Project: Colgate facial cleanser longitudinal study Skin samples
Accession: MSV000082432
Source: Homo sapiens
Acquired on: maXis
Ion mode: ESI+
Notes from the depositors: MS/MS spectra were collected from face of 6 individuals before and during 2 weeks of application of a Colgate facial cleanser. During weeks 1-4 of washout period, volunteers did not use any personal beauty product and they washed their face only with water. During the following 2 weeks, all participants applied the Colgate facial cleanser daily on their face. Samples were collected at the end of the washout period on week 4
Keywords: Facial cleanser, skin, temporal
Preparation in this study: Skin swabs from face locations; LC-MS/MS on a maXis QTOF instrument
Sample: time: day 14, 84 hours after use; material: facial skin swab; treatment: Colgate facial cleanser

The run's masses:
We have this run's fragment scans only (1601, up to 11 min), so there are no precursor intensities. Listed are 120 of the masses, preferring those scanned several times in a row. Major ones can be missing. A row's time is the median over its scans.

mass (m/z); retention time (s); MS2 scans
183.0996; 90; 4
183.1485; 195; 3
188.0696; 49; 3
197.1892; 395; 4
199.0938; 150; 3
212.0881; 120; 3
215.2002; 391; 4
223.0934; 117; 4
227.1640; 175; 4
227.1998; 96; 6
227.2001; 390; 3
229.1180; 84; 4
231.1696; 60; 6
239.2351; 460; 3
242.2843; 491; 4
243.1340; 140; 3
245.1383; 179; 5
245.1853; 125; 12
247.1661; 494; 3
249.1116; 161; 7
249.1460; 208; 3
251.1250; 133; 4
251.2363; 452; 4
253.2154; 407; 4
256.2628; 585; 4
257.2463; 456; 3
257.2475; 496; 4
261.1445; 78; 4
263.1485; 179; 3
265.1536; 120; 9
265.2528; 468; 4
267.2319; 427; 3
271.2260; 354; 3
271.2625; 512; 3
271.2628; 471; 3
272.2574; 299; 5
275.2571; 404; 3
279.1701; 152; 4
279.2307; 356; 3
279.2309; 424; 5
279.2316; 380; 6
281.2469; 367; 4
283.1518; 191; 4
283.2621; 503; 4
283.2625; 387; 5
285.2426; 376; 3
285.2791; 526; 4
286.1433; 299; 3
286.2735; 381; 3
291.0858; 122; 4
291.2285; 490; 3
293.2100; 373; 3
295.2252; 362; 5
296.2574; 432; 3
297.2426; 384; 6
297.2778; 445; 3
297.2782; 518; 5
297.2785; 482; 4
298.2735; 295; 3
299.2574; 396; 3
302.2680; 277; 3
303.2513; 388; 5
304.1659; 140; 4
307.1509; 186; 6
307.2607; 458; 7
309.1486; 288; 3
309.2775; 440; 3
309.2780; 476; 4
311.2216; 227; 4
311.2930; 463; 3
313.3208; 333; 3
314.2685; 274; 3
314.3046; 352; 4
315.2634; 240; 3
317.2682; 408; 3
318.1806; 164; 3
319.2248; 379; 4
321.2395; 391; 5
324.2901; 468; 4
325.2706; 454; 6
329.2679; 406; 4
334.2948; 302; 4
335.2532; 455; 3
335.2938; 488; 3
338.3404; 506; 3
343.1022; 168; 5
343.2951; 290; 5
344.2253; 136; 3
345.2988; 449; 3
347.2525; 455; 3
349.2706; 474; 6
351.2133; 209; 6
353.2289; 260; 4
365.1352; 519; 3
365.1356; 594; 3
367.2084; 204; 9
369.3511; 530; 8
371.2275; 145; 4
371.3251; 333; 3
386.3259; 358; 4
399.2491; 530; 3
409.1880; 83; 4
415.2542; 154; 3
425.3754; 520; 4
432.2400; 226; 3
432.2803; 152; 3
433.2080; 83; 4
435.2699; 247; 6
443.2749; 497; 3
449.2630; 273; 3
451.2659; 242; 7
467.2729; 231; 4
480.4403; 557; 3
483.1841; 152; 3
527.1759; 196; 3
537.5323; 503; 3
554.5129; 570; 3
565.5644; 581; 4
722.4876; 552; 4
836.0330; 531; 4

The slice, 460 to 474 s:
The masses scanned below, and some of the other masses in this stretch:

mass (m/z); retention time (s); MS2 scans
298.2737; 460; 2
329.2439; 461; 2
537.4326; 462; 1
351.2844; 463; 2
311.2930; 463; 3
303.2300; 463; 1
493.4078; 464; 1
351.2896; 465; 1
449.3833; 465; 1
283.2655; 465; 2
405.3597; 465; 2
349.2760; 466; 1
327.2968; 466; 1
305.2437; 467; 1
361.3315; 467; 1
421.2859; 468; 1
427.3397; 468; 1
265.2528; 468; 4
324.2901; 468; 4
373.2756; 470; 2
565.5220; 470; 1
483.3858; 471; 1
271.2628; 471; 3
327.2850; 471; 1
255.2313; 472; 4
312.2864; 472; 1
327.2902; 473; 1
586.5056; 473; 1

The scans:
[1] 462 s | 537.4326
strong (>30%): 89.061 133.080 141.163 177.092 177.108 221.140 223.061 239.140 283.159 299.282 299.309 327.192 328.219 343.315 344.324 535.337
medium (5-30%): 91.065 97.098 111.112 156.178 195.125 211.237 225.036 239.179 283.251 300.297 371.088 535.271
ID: Ion formula C29H61O8+; adduct and structure open. A better scan would help confirm this. Some main peaks are unassigned, so the spectrum may be mixed.

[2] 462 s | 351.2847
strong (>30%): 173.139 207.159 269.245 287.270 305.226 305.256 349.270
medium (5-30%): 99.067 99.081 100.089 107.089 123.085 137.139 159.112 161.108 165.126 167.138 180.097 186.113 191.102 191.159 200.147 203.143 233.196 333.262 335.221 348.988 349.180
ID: Ion formula C20H40NaO3+; adduct and structure open. Another ion of the same compound would help confirm this.

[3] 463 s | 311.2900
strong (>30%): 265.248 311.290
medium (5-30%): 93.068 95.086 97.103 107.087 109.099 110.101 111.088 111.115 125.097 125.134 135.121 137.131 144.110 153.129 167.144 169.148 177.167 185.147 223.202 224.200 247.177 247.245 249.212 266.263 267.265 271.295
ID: Mass differences fit C2H6O to 265.248. Small ions: 95.086 C7H11+. No formula scored well. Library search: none.

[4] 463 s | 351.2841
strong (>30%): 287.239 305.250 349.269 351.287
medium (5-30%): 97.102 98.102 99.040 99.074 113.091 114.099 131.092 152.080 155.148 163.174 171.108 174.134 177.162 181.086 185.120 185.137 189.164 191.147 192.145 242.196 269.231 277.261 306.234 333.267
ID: Best ion formula, uncertain: C20H40NaO3+. Another ion of the same compound would help confirm this. Some main peaks are unassigned, so the spectrum may be mixed.

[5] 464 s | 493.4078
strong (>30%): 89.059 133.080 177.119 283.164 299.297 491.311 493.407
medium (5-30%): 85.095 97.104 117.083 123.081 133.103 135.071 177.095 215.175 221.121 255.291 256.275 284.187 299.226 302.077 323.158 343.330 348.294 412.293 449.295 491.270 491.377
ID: Best ion formula, uncertain: C27H57O7+. A better scan would help confirm this. Some main peaks are unassigned, so the spectrum may be mixed.

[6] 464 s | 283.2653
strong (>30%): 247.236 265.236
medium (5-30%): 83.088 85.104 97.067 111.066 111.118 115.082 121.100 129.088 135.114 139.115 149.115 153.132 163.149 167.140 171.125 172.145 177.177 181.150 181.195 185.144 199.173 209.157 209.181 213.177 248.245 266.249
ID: Best ion formula, uncertain: C18H35O2+. A better scan would help confirm this. Some main peaks are unassigned, so the spectrum may be mixed.

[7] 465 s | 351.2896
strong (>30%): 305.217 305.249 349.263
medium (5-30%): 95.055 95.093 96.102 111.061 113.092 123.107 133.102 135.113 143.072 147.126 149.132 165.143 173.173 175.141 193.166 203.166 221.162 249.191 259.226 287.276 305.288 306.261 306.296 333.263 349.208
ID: Mass differences fit C2H6O to 305.249. Small ions: 149.132 C11H17+, 133.102 C10H13+. No formula scored well. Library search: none.

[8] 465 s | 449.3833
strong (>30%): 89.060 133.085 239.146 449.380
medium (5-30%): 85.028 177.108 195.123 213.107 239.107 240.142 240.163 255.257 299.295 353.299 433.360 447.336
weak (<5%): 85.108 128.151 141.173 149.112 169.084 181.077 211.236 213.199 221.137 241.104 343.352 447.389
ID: C25H53O6+; most likely C25H52O6 as [M+H]+. No structure assigned.

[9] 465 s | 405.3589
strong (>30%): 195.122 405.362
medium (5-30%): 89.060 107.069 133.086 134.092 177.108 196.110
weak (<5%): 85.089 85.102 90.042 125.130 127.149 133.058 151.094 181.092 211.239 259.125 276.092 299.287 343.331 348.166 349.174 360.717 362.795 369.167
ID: Small ions: 127.149 C9H19+, 107.069 C4H11O3+, 89.060 C4H9O2+. Ranked ion formulas (unconfirmed): C23H49O5+, score 0.23. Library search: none.

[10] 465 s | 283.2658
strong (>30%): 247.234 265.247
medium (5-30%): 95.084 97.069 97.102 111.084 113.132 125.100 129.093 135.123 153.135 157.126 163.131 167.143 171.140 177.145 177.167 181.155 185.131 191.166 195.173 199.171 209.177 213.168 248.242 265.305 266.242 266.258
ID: Small ions: 97.102 C7H13+. No formula scored well. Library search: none.

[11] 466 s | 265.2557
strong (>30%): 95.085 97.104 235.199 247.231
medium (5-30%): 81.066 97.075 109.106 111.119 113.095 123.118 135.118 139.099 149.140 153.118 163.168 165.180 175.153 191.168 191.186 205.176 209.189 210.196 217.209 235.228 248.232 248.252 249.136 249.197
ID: Small ions: 135.118 C10H15+. No formula scored well. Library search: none.

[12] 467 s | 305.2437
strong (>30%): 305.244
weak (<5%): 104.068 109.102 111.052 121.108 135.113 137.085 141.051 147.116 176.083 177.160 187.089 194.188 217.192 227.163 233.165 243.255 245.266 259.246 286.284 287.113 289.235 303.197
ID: Ion formula C18H34NaO2+; adduct and structure open. Another ion of the same compound would help confirm this.

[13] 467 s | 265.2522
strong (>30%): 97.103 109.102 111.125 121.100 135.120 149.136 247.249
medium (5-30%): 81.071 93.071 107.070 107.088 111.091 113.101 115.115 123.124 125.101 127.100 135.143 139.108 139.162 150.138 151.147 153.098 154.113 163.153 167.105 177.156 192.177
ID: Small ions: 109.102 C8H13+, 93.071 C7H9+, 81.071 C6H9+. No formula scored well. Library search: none.

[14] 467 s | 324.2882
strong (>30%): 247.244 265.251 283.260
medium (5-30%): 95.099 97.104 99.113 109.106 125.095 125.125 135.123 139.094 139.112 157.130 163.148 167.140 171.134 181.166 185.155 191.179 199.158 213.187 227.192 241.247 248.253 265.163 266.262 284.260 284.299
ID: Best ion formula, uncertain: C20H38NO2+. Confidence 0.84.
Annotated peaks:
125.095 C8H13O+
139.112 C9H15O+
163.148 C12H19+
191.179 C14H23+
265.251 C18H33O+ (loss of C2H5NO)
283.260 C18H35O2+ (loss of C2H3N)
284.260 C17H34NO2+ (loss of C3H4)

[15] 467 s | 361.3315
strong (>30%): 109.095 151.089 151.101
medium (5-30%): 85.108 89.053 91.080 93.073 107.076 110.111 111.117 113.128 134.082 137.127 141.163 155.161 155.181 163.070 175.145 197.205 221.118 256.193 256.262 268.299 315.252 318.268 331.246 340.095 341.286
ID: Best ion formula, uncertain: C21H45O4+. A better scan would help confirm this. Some main peaks are unassigned, so the spectrum may be mixed.

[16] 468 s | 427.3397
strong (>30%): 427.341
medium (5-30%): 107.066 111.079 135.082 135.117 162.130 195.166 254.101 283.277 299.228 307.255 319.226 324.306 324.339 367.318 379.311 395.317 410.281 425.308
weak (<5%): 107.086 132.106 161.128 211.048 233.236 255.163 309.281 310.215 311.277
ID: Best ion formula, uncertain: C23H48NaO5+. Another ion of the same compound would help confirm this.

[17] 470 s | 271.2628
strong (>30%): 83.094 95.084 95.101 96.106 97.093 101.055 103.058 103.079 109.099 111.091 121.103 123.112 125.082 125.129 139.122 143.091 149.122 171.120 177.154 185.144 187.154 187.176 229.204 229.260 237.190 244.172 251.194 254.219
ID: Ion formula C17H35O2+; adduct and structure open. A better scan would help confirm this.

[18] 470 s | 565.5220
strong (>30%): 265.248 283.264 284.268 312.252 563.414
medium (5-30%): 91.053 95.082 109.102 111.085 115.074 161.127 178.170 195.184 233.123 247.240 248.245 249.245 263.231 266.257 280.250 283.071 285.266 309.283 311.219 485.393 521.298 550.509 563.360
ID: Ion formula C36H69O4+; adduct and structure open. A better scan would help confirm this. Some main peaks are unassigned, so the spectrum may be mixed.

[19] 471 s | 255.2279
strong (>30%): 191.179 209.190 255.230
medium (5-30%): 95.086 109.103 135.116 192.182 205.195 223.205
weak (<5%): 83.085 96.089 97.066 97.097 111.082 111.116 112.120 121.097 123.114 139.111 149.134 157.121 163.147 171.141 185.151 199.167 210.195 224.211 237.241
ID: No formula scored well. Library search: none.

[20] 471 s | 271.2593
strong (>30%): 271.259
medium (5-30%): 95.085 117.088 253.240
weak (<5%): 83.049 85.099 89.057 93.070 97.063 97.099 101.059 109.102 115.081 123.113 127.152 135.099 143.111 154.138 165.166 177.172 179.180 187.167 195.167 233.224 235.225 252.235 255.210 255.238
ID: No formula scored well. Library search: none.

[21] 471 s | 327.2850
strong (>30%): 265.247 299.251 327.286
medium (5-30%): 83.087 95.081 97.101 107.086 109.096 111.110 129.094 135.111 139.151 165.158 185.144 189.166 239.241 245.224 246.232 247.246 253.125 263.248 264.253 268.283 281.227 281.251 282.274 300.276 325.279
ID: Mass differences fit HCN to 300.276. Small ions: 107.086 C8H11+, 97.101 C7H13+, 83.087 C6H11+. No formula scored well. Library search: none.

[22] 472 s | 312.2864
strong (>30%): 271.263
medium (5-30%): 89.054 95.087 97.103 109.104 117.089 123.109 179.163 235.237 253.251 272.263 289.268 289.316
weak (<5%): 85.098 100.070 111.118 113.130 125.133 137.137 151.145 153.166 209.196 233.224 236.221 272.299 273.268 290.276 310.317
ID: Ion formula C19H38NO2+; adduct and structure open. A better scan would help confirm this. Confidence 0.92.
Annotated peaks:
111.118 C8H15+
253.251 C17H33O+ (loss of C2H5NO)
271.263 C17H35O2+ (loss of C2H3N)

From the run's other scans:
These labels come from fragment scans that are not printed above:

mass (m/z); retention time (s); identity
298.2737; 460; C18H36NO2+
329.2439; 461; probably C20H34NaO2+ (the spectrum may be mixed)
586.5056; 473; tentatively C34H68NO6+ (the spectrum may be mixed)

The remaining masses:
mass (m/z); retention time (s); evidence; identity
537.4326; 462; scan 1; probably C29H61O8+ (the spectrum may be mixed), in a PEG-type series, so probably a contaminant
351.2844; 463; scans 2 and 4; probably C20H40NaO3+
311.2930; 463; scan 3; unlabelled
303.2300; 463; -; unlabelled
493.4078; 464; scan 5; tentatively C27H57O7+ (the spectrum may be mixed), in a PEG-type series, so probably a contaminant
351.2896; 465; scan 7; unlabelled
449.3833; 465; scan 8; probably C25H52O6 [M+H]+, in a PEG-type series, so probably a contaminant
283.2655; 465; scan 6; tentatively C18H35O2+ (the spectrum may be mixed)
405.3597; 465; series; likely a PEG-type polymer or detergent, in a series 44.026 Da apart in neutral mass
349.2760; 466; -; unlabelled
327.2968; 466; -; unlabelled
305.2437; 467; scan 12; probably C18H34NaO2+
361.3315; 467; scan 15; tentatively C21H45O4+ (the spectrum may be mixed), in a PEG-type series, so probably a contaminant
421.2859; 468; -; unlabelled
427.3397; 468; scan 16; tentatively C23H48NaO5+
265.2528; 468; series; likely a PEG-type polymer or detergent, in a series 44.026 Da apart in neutral mass
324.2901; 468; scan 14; tentatively C20H38NO2+
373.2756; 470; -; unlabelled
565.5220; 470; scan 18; probably C36H69O4+ (the spectrum may be mixed)
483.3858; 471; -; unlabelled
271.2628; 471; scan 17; probably C17H35O2+
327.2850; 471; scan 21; unlabelled
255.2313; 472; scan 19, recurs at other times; unlabelled (perhaps background, or a peak's tail)
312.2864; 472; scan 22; probably C19H38NO2+
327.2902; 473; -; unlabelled